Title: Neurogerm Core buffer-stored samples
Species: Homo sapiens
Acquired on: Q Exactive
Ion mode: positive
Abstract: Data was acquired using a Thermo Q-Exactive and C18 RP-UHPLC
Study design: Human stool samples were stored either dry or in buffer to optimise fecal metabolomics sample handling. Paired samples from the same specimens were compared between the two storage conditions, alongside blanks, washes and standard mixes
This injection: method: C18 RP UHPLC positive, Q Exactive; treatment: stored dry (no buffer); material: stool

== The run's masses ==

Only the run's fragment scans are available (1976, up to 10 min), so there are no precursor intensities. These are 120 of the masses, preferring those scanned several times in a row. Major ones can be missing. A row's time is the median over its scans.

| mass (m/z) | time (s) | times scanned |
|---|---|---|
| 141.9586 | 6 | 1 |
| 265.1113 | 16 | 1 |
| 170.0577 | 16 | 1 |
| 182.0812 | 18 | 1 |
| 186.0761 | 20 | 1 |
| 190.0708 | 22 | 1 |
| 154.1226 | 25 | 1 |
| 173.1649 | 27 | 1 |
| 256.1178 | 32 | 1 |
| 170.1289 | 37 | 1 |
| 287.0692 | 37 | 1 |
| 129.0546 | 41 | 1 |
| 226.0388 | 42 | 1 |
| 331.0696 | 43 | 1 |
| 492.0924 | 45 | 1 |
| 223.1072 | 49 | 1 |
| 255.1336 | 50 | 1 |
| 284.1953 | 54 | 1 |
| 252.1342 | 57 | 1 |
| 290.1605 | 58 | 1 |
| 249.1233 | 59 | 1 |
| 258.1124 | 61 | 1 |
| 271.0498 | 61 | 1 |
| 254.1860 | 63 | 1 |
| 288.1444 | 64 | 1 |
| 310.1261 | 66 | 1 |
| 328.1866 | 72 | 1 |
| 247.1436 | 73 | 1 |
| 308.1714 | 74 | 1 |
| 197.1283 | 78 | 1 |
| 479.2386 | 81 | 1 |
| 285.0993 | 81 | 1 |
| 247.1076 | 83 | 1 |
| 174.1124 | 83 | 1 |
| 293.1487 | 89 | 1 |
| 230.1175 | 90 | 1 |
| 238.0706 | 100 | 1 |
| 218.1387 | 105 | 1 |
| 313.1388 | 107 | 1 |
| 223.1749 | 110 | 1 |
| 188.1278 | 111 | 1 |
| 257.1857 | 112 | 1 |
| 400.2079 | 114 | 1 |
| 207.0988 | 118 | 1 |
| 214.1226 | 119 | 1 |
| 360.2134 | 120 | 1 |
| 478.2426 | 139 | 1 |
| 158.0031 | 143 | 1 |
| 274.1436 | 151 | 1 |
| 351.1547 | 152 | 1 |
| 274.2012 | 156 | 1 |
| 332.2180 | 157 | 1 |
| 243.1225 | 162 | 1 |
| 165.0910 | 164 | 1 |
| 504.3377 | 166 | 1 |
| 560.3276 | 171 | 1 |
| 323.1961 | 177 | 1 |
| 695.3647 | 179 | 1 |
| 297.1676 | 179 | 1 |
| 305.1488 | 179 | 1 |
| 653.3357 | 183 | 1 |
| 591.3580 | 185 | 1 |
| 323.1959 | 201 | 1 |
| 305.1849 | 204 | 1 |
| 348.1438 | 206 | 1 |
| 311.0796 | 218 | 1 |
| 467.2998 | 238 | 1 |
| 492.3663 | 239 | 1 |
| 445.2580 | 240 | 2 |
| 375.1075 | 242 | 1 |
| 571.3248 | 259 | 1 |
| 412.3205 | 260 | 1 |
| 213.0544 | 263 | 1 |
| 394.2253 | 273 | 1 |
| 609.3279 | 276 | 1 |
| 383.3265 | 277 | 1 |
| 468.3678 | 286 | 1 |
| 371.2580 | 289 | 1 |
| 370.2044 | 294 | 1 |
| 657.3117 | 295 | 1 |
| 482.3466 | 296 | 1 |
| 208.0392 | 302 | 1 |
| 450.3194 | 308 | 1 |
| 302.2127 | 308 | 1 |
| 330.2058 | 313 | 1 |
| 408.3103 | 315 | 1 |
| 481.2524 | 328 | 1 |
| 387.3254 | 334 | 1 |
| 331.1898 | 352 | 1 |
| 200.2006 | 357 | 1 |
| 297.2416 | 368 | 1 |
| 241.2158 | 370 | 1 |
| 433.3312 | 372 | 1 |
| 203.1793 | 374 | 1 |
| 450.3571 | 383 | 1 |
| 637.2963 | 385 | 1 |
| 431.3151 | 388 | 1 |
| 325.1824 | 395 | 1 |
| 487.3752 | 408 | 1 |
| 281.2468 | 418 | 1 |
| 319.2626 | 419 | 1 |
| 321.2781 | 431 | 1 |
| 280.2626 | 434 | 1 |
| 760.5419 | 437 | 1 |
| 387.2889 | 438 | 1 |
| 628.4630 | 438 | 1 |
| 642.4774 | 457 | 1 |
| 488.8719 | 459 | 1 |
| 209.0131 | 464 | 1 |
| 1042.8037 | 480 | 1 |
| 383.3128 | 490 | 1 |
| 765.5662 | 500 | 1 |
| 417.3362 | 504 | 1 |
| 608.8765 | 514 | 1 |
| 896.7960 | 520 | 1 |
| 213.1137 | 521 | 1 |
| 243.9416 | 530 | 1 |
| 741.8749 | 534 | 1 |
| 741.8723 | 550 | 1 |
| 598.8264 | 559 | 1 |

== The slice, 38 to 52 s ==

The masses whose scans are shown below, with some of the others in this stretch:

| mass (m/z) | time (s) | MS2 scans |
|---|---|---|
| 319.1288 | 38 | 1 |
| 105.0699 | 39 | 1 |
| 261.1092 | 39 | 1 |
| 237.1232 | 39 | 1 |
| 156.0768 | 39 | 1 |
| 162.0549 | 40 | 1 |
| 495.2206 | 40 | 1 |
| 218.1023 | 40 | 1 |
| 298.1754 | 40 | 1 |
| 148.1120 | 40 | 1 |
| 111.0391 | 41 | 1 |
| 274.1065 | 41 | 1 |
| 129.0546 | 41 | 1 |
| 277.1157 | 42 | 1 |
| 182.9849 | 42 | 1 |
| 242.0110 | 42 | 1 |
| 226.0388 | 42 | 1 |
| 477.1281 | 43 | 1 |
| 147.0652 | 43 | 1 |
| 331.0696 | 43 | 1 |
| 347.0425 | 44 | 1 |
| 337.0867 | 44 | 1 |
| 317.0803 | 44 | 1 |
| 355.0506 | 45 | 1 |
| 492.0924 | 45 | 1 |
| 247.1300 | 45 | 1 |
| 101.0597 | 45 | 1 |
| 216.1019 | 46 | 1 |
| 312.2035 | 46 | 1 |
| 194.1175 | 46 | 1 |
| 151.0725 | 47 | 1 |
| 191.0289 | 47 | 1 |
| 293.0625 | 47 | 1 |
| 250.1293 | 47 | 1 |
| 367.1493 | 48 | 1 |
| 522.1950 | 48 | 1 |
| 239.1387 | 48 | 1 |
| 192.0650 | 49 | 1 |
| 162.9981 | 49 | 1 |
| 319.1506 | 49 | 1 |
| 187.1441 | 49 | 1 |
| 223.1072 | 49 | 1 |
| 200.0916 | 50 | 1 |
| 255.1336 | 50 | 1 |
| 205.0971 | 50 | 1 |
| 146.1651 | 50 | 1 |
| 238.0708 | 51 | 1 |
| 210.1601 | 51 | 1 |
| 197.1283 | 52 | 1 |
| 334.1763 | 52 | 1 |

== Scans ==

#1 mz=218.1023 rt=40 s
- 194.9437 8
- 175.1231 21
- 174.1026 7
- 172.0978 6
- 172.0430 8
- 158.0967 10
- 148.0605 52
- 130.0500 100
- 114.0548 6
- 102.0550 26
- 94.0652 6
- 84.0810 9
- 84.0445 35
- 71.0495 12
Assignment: Tentatively 2-(butanoylamino)pentanedioic acid, CCCC(=O)NC(CCC(=O)O)C(=O)O (C9H15NO5, [M+H]+). Confidence 0.64.
Peak assignments:
- 71.0495 C4H7O+
- 84.0445 C4H6NO+
- 84.0810 C5H10N+
- 94.0652 C6H8N+
- 102.0550 C4H8NO2+
- 114.0548 C5H8NO2+
- 130.0500 C5H8NO3+
- 148.0605 C5H10NO4+
- 172.0978 C8H14NO3+
Ranked candidates for C9H15NO5 [M+H]+:
- 2-(butanoylamino)pentanedioic acid, CCCC(=O)NC(CCC(=O)O)C(=O)O, p=0.64
- none of these, p=0.36

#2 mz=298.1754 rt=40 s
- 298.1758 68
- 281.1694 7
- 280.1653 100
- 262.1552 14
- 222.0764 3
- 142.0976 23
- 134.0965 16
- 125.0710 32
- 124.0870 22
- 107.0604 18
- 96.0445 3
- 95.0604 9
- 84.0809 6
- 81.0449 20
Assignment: Likely formula C14H23N3O4 ([M+H]+, ion C14H24N3O4+). Confidence 0.83.
Peak assignments:
- 81.0449 C4H5N2+
- 84.0809 C5H10N+
- 95.0604 C5H7N2+
- 107.0604 C6H7N2+
- 124.0870 C6H10N3+
- 125.0710 C6H9N2O+
- 134.0965 C9H12N+
- 142.0976 C6H12N3O+
- 262.1552 C14H20N3O2+
- 280.1653 C14H22N3O3+
- 298.1758 C14H24N3O4+ (precursor)
Ranked candidates for C14H23N3O4 [M+H]+:
- O=C(O)CCCCCCC(=O)NC(CO)Cc1cnc[nH]1 (in silico), p=0.17
- none of these, p=0.83

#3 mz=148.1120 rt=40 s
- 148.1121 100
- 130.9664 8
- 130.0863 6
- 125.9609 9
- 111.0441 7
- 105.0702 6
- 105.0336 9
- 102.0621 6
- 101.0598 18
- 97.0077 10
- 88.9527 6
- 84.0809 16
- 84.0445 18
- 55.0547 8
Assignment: Best ion formula, uncertain: C10H14N+. A better scan would help confirm this.

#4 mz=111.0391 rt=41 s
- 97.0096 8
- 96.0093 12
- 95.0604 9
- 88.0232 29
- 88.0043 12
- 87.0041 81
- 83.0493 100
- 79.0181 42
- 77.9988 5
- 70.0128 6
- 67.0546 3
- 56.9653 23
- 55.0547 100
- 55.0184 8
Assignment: Unknown.

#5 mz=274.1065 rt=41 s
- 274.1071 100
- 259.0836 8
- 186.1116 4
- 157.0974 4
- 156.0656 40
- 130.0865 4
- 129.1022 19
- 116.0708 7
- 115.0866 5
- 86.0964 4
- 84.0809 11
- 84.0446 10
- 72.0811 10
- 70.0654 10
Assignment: Best ion formula, uncertain: C15H16NO4+. A better scan would help confirm this. Confidence 0.74.
Peak assignments:
- 70.0654 C4H8N+
- 72.0811 C4H10N+
- 84.0446 C4H6NO+
- 84.0809 C5H10N+
- 116.0708 C5H10NO2+
- 156.0656 C7H10NO3+
- 259.0836 C14H13NO4+•
- 274.1071 C15H16NO4+ (precursor)

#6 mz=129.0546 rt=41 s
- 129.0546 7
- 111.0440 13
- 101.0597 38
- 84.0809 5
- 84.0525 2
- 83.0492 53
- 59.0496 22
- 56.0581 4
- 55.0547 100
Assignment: The ion is C6H9O3+. Confidence 1.00. Likely class: Lactones.
Peak assignments:
- 55.0547 C4H7+
- 59.0496 C3H7O+
- 83.0492 C5H7O+
- 101.0597 C5H9O2+
- 111.0440 C6H7O2+
- 129.0546 C6H9O3+ (precursor)

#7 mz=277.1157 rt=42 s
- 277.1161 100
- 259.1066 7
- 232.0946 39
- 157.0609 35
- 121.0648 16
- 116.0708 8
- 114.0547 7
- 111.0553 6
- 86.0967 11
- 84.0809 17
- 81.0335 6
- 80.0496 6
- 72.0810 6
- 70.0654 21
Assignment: Best ion formula, uncertain: C12H18N2NaO4+. Another ion of the same compound would help confirm this. Confidence 0.81.
Peak assignments:
- 70.0654 C4H8N+
- 72.0810 C4H10N+
- 80.0496 C5H6N+
- 81.0335 C5H5O+
- 84.0809 C5H10N+
- 86.0967 C5H12N+
- 111.0553 C5H7N2O+
- 114.0547 C5H8NO2+
- 116.0708 C5H10NO2+
- 121.0648 C8H9O+
- 157.0609 C6H9N2O3+
- 232.0946 C11H15NNaO3+
- 259.1066 C12H16N2NaO3+
- 277.1161 C12H18N2NaO4+ (precursor)

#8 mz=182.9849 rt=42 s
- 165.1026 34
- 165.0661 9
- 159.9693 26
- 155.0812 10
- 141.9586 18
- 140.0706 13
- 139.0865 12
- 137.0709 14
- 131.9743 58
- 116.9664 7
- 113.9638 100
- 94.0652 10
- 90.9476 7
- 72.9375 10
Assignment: Reads as inorganic or metal-containing ion. A better scan would help confirm this. Confidence 0.78.

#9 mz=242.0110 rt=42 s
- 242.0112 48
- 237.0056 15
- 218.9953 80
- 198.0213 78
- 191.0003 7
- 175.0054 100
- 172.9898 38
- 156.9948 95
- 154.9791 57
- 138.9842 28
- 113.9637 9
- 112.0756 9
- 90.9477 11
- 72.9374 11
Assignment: Reads as iron adduct ion (FeC8H12NO4+). Confidence 0.91.

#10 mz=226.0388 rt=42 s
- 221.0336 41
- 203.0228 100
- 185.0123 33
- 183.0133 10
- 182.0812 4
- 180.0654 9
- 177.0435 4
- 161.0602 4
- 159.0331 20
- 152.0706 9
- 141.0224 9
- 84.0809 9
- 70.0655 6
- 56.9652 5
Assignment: Reads as metal adduct ion. Confidence 0.54.

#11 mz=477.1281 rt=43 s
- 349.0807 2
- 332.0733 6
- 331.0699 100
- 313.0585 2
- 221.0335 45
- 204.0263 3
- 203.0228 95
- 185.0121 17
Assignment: Reads as metal adduct ion. Confidence 0.73.

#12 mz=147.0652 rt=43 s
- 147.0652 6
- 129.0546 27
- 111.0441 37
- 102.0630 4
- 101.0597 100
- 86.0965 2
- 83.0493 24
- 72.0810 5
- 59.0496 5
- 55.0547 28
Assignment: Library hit: adipic acid; C6H10O4; [M+H]+; O=C(O)CCCCC(=O)O. Compound class: Lipids and lipid-like molecules / Fatty Acyls.
Peak assignments:
- 55.0547 C4H7+
- 59.0496 C3H7O+
- 83.0493 C5H7O+
- 101.0597 C5H9O2+
- 111.0441 C6H7O2+
- 129.0546 C6H9O3+
- 147.0652 C6H11O4+ (precursor)

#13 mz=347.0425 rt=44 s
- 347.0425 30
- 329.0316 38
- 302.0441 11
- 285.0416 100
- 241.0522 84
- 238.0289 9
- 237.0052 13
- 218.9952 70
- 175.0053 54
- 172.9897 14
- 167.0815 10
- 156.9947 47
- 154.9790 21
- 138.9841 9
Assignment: Reads as metal adduct ion. Confidence 0.59.

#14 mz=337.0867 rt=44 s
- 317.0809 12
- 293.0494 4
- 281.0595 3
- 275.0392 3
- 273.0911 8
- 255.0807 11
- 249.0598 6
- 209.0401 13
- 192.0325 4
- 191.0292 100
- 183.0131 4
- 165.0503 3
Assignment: Precursor loses HF to 317.0809, C6H10O4 to 191.0292.

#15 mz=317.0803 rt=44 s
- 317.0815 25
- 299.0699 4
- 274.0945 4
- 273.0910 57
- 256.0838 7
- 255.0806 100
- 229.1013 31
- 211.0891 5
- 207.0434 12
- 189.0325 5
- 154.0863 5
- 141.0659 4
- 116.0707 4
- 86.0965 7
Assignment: Tentative formulas, best first: C12H17N2O6S+ 0.67. The first would be C12H16N2O6S as [M+H]+. Under C12H17N2O6S+: assigned ions: 273.0910 C11H17N2O4S+, 255.0806 C11H15N2O3S+, 229.1013 C10H17N2O2S+, 211.0891 C10H15N2OS+, 207.0434 C6H11N2O4S+, 189.0325 C6H9N2O3S+, 154.0863 C8H12NO2+, 116.0707 C5H10NO2+, 86.0965 C5H12N+. Precursor loses CO2 to 273.0910.

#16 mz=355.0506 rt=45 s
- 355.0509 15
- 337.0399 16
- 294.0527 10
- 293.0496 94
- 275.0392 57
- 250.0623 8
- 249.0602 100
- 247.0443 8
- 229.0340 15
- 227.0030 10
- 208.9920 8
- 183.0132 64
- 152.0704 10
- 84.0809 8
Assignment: Precursor loses H2O to 337.0399. Low-mass fragments fit 84.0809 C5H10N+.

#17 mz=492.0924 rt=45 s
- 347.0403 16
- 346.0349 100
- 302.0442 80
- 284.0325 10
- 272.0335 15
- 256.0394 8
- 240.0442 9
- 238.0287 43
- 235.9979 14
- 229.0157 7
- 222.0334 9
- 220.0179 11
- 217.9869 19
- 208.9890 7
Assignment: Reads as iron adduct ion (FeC18H28O12+). Confidence 0.88.

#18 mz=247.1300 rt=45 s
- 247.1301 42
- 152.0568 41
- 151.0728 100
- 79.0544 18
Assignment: Tentatively Nc1nc(N)c2ncn(C3C=CC(CO)C3)c2n1 (C11H14N6O, [M+H]+). Confidence 0.60.
Peak assignments:
- 79.0544 C6H7+
- 152.0568 C5H6N5O+
- 247.1301 C11H15N6O+ (precursor)
Ranked candidates for C11H14N6O [M+H]+:
- Nc1nc(N)c2ncn(C3C=CC(CO)C3)c2n1, p=0.60
- C=C1C(CO)C1Cn1cnc2c(N)nc(N)nc21, p=0.05
- cyclopent-2-en-1-yl-(2,6-diaminopurin-9-yl)methanol, Nc1nc(N)c2ncn(C(O)C3C=CCC3)c2n1, p=0.03
- none of these, p=0.32

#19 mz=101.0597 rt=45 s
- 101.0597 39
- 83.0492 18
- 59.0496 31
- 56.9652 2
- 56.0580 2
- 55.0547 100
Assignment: The ion is C5H9O2+. Confidence 1.00. Likely class: Lactones. May be an in-source fragment.
Peak assignments:
- 55.0547 C4H7+
- 59.0496 C3H7O+
- 83.0492 C5H7O+
- 101.0597 C5H9O2+ (precursor)

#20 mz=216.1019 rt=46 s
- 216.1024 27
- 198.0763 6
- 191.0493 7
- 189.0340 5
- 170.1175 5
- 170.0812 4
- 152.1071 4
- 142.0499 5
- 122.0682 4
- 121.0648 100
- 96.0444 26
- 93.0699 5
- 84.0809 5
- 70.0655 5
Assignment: Best ion formula, uncertain: C13H14NO2+. Confidence 0.88.
Peak assignments:
- 70.0655 C4H8N+
- 84.0809 C5H10N+
- 93.0699 C7H9+
- 96.0444 C5H6NO+
- 121.0648 C8H9O+
- 216.1024 C13H14NO2+ (precursor)

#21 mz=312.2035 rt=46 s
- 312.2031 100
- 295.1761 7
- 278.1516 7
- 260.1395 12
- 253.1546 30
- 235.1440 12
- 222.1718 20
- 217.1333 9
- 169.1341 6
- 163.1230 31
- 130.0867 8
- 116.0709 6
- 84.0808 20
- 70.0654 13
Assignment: Tentative formulas, best first: C14H26N5O3+ 0.71. The first would be C14H25N5O3 as [M+H]+. Under C14H26N5O3+: assigned product ions: 295.1761 C14H23N4O3+, 253.1546 C13H21N2O3+, 235.1440 C13H19N2O2+, 222.1718 C11H20N5+, 217.1333 C13H17N2O+, 169.1341 C9H17N2O+, 163.1230 C10H15N2+, 130.0867 C6H12NO2+, 116.0709 C5H10NO2+, 84.0808 C5H10N+, 70.0654 C4H8N+. Precursor loses NH3 to 295.1761.

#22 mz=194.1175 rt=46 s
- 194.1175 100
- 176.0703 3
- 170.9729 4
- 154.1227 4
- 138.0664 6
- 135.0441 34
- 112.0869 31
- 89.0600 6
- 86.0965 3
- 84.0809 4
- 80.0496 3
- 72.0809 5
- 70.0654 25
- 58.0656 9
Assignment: Likely formula C11H15NO2 ([M+H]+, ion C11H16NO2+). Confidence 0.82.
Peak assignments:
- 58.0656 C3H8N+
- 70.0654 C4H8N+
- 72.0809 C4H10N+
- 80.0496 C5H6N+
- 84.0809 C5H10N+
- 86.0965 C5H12N+
- 135.0441 C8H7O2+
- 194.1175 C11H16NO2+ (precursor)

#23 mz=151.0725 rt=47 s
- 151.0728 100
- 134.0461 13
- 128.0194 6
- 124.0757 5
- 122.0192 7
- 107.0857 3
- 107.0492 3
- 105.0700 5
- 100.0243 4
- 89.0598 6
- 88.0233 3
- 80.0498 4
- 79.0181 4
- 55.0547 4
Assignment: Likely formula C5H6N6 ([M+H]+, ion C5H7N6+).

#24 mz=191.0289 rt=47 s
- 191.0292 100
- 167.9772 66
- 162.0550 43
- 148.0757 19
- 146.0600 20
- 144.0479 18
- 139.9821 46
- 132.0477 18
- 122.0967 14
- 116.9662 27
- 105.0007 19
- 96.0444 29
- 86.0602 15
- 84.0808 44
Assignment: Elutes with scan 12, and together they fit one molecule, C6H10O4, as [M+H]+ there and [M+2Na-H]+ here. Going by this scan only: Not annotated.

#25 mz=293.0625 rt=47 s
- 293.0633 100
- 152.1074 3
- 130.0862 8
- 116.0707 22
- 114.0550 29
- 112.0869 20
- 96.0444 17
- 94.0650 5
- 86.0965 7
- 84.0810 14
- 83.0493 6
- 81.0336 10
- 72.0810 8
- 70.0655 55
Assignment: Tentative formulas, best first: C10H17N2O4S2+ 0.22. Low-mass fragments fit 112.0869 C5H10N3+, 86.0965 C5H12N+, 84.0810 C5H10N+, 83.0493 C5H7O+, 81.0336 C5H5O+, 72.0810 C4H10N+, 70.0655 C4H8N+. Often a marker: 84.0810 (lysine or pipecolate immonium), 70.0655 (proline immonium); isomers are possible.

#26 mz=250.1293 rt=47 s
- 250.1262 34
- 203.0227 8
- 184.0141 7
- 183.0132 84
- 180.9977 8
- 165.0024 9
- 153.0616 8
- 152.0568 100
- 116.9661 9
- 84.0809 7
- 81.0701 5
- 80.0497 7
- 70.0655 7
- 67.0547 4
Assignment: Best ion formula, uncertain: C11H16N5O2+. Confidence 0.67.
Peak assignments:
- 67.0547 C5H7+
- 70.0655 C4H8N+
- 80.0497 C5H6N+
- 81.0701 C6H9+
- 84.0809 C5H10N+
- 152.0568 C5H6N5O+

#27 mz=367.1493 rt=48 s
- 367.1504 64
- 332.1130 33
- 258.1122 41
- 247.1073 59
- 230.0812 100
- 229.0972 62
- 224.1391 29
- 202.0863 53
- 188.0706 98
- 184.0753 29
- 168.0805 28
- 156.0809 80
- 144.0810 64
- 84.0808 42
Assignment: Likely 1-beta-D-Glucopyranosyl-L-tryptophan, NC(Cc1cn(C2OC(CO)C(O)C(O)C2O)c2ccccc12)C(=O)O or a close isomer (C17H22N2O7, [M+H]+). Confidence 0.74.
Peak assignments:
- 84.0808 C5H10N+
- 144.0810 C10H10N+
- 156.0809 C11H10N+
- 168.0805 C12H10N+
- 184.0753 C12H10NO+
- 188.0706 C11H10NO2+
- 202.0863 C12H12NO2+
- 229.0972 C13H13N2O2+
- 230.0812 C13H12NO3+
- 247.1073 C13H15N2O3+
- 258.1122 C15H16NO3+
- 332.1130 C17H18NO6+
- 367.1504 C17H23N2O7+ (precursor)

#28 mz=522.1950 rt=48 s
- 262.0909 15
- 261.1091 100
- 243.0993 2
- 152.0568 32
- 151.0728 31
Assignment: Tentative formulas, best first: C24H37NNaO6S2+ 0.14.

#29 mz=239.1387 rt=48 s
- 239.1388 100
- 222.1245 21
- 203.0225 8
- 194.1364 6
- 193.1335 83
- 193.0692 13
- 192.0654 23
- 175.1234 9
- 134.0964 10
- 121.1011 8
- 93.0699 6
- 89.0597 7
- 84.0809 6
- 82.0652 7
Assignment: Best ion formula, uncertain: C12H19N2O3+. Confidence 0.84.
Peak assignments:
- 82.0652 C5H8N+
- 84.0809 C5H10N+
- 93.0699 C7H9+
- 121.1011 C9H13+
- 134.0964 C9H12N+
- 175.1234 C11H15N2+
- 193.1335 C11H17N2O+
- 239.1388 C12H19N2O3+ (precursor)

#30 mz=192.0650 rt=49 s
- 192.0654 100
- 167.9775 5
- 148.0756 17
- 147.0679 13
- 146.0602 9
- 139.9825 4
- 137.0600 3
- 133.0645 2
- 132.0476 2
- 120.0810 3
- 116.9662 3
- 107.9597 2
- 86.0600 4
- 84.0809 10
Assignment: The ion is C10H10NO3+. Confidence 1.00.
Peak assignments:
- 120.0810 C8H10N+
- 133.0645 C9H9O+
- 137.0600 C8H9O2+
- 146.0602 C9H8NO+
- 147.0679 C9H9NO+•
- 148.0756 C9H10NO+
- 192.0654 C10H10NO3+ (precursor)

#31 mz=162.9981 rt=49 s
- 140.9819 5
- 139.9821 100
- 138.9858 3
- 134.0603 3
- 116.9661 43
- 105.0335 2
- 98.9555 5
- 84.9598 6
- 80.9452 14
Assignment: Reads as inorganic or metal-containing ion. Confidence 0.80.

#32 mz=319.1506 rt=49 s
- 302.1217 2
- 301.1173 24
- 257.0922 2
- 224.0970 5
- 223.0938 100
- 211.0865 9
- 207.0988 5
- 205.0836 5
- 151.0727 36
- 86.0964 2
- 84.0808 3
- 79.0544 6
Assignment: Low-mass fragments fit 79.0544 C6H7+.

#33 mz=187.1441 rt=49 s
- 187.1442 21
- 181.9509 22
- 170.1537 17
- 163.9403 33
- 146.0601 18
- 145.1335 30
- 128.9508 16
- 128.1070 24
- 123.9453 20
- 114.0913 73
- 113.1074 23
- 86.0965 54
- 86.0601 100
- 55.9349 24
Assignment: Likely formula C9H18N2O2 ([M+H]+, ion C9H19N2O2+). Confidence 0.88.
Peak assignments:
- 86.0601 C4H8NO+
- 86.0965 C5H12N+
- 113.1074 C6H13N2+
- 114.0913 C6H12NO+
- 128.1070 C7H14NO+
- 145.1335 C7H17N2O+
- 187.1442 C9H19N2O2+ (precursor)
Ranked candidates for C9H18N2O2 [M+H]+:
- N-(5-acetamidopentyl)acetamide, CC(=O)NCCCCCNC(C)=O, p=0.17
- N-(4-acetamidobutyl)propanamide, CCC(=O)NCCCCNC(C)=O (in silico), p=0.03
- none of these, p=0.80

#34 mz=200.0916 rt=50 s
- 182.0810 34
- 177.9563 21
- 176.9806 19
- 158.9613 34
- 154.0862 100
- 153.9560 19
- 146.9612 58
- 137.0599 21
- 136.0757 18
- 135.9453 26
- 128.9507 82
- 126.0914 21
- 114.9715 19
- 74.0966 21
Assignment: The ion is C9H14NO4+. A better scan would help confirm this. Some main peaks are unassigned, so the spectrum may be mixed.

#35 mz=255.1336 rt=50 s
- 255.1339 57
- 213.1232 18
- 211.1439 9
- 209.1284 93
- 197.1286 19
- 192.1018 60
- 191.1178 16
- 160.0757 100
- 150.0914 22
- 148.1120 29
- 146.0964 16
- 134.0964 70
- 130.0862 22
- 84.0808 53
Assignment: Likely formula C12H18N2O4 ([M+H]+, ion C12H19N2O4+). Confidence 0.94.
Peak assignments:
- 84.0808 C5H10N+
- 130.0862 C6H12NO2+
- 134.0964 C9H12N+
- 146.0964 C10H12N+
- 148.1120 C10H14N+
- 150.0914 C9H12NO+
- 160.0757 C10H10NO+
- 191.1178 C11H15N2O+
- 192.1018 C11H14NO2+
- 197.1286 C10H17N2O2+
- 209.1284 C11H17N2O2+
- 211.1439 C11H19N2O2+
- 213.1232 C10H17N2O3+
- 255.1339 C12H19N2O4+ (precursor)
Ranked candidates for C12H18N2O4 [M+H]+:
- pyrraline, NC(CCCCn1c(C=O)ccc1CO)C(=O)O, p=0.09
- NC(CCCCn1cccc1C(=O)CO)C(=O)O (in silico), p=0.05
- none of these, p=0.86

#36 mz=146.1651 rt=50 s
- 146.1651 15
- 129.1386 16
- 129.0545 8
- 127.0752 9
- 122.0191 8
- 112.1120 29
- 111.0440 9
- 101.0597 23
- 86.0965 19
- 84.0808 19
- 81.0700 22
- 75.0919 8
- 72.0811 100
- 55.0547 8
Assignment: [M+H]+ of C7H19N3, probably spermidine, NCCCCNCCCN. Confidence 0.87. Likely class: Organonitrogen compounds. A better scan would help confirm this.
Peak assignments:
- 55.0547 C4H7+
- 72.0811 C4H10N+
- 75.0919 C3H11N2+
- 86.0965 C5H12N+
- 129.1386 C7H17N2+
- 146.1651 C7H20N3+ (precursor)
Ranked candidates for C7H19N3 [M+H]+:
- spermidine, NCCCCNCCCN, p=0.87
- none of these, p=0.13

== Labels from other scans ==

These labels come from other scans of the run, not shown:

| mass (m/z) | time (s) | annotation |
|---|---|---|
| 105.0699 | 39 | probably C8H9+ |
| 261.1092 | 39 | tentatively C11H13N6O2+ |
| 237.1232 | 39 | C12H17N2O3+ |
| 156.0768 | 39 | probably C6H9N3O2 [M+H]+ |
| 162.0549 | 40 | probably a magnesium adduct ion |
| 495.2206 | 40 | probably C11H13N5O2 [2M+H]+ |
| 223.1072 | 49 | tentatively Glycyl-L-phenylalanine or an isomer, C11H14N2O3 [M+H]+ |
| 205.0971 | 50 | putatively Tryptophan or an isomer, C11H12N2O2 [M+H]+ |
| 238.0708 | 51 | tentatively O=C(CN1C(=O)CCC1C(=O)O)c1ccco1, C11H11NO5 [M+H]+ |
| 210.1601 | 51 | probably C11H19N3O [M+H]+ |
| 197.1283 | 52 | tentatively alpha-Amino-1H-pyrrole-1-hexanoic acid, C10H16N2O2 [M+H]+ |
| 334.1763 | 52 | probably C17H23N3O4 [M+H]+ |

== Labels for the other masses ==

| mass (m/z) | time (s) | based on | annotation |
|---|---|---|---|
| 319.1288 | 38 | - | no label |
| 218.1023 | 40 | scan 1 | tentatively 2-(butanoylamino)pentanedioic acid, C9H15NO5 [M+H]+ |
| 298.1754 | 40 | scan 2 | probably C14H23N3O4 [M+H]+ |
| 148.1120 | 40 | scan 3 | tentatively C10H14N+ |
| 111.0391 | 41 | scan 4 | no label |
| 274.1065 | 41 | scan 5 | tentatively C15H16NO4+ |
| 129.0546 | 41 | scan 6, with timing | probably [M+H-H2O]+ of the molecule that gives 147.0652 (putatively adipic acid) |
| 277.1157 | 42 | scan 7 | tentatively C12H18N2NaO4+ |
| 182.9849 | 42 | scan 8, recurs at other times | probably an inorganic or metal-containing ion (perhaps background, or a peak's tail) |
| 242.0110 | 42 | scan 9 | probably an iron adduct ion |
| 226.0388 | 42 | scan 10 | probably a metal adduct ion |
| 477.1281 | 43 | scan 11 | probably a metal adduct ion |
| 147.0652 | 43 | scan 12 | putatively adipic acid, C6H10O4 [M+H]+ |
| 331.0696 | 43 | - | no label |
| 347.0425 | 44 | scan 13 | probably a metal adduct ion |
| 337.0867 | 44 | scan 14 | no label |
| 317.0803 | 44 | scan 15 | no label |
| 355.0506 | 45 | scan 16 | no label |
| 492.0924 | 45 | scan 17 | probably an iron adduct ion |
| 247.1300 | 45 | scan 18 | tentatively Nc1nc(N)c2ncn(C3C=CC(CO)C3)c2n1, C11H14N6O [M+H]+ |
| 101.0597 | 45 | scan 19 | C5H9O2+ |
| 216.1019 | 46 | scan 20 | tentatively C13H14NO2+ |
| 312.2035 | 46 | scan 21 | no label |
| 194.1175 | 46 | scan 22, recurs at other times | probably C11H15NO2 [M+H]+ (perhaps background, or a peak's tail) |
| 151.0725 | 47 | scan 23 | probably C5H6N6 [M+H]+ |
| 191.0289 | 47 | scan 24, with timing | probably [M+2Na-H]+ of the molecule that gives 147.0652 (putatively adipic acid) |
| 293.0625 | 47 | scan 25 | no label |
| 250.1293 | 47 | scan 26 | tentatively C11H16N5O2+ |
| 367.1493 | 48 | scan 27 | likely 1-beta-D-Glucopyranosyl-L-tryptophan or an isomer, C17H22N2O7 [M+H]+ |
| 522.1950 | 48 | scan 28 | no label |
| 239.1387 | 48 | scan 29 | tentatively C12H19N2O3+ |
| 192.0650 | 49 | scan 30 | C10H10NO3+ |
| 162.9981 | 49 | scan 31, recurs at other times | probably an inorganic or metal-containing ion (perhaps background, or a peak's tail) |
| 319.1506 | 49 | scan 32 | no label |
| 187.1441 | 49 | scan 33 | probably C9H18N2O2 [M+H]+ |
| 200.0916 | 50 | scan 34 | probably C9H14NO4+ (the spectrum may be mixed) |
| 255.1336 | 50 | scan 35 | probably C12H18N2O4 [M+H]+ |
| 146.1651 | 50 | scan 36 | likely spermidine, C7H19N3 [M+H]+ |

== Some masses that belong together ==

- At 43 s, 3 masses probably come from one molecule, putatively adipic acid (C6H10O4): 147.0652 [M+H]+, 129.0546 [M+H-H2O]+ and 191.0289 [M+2Na-H]+.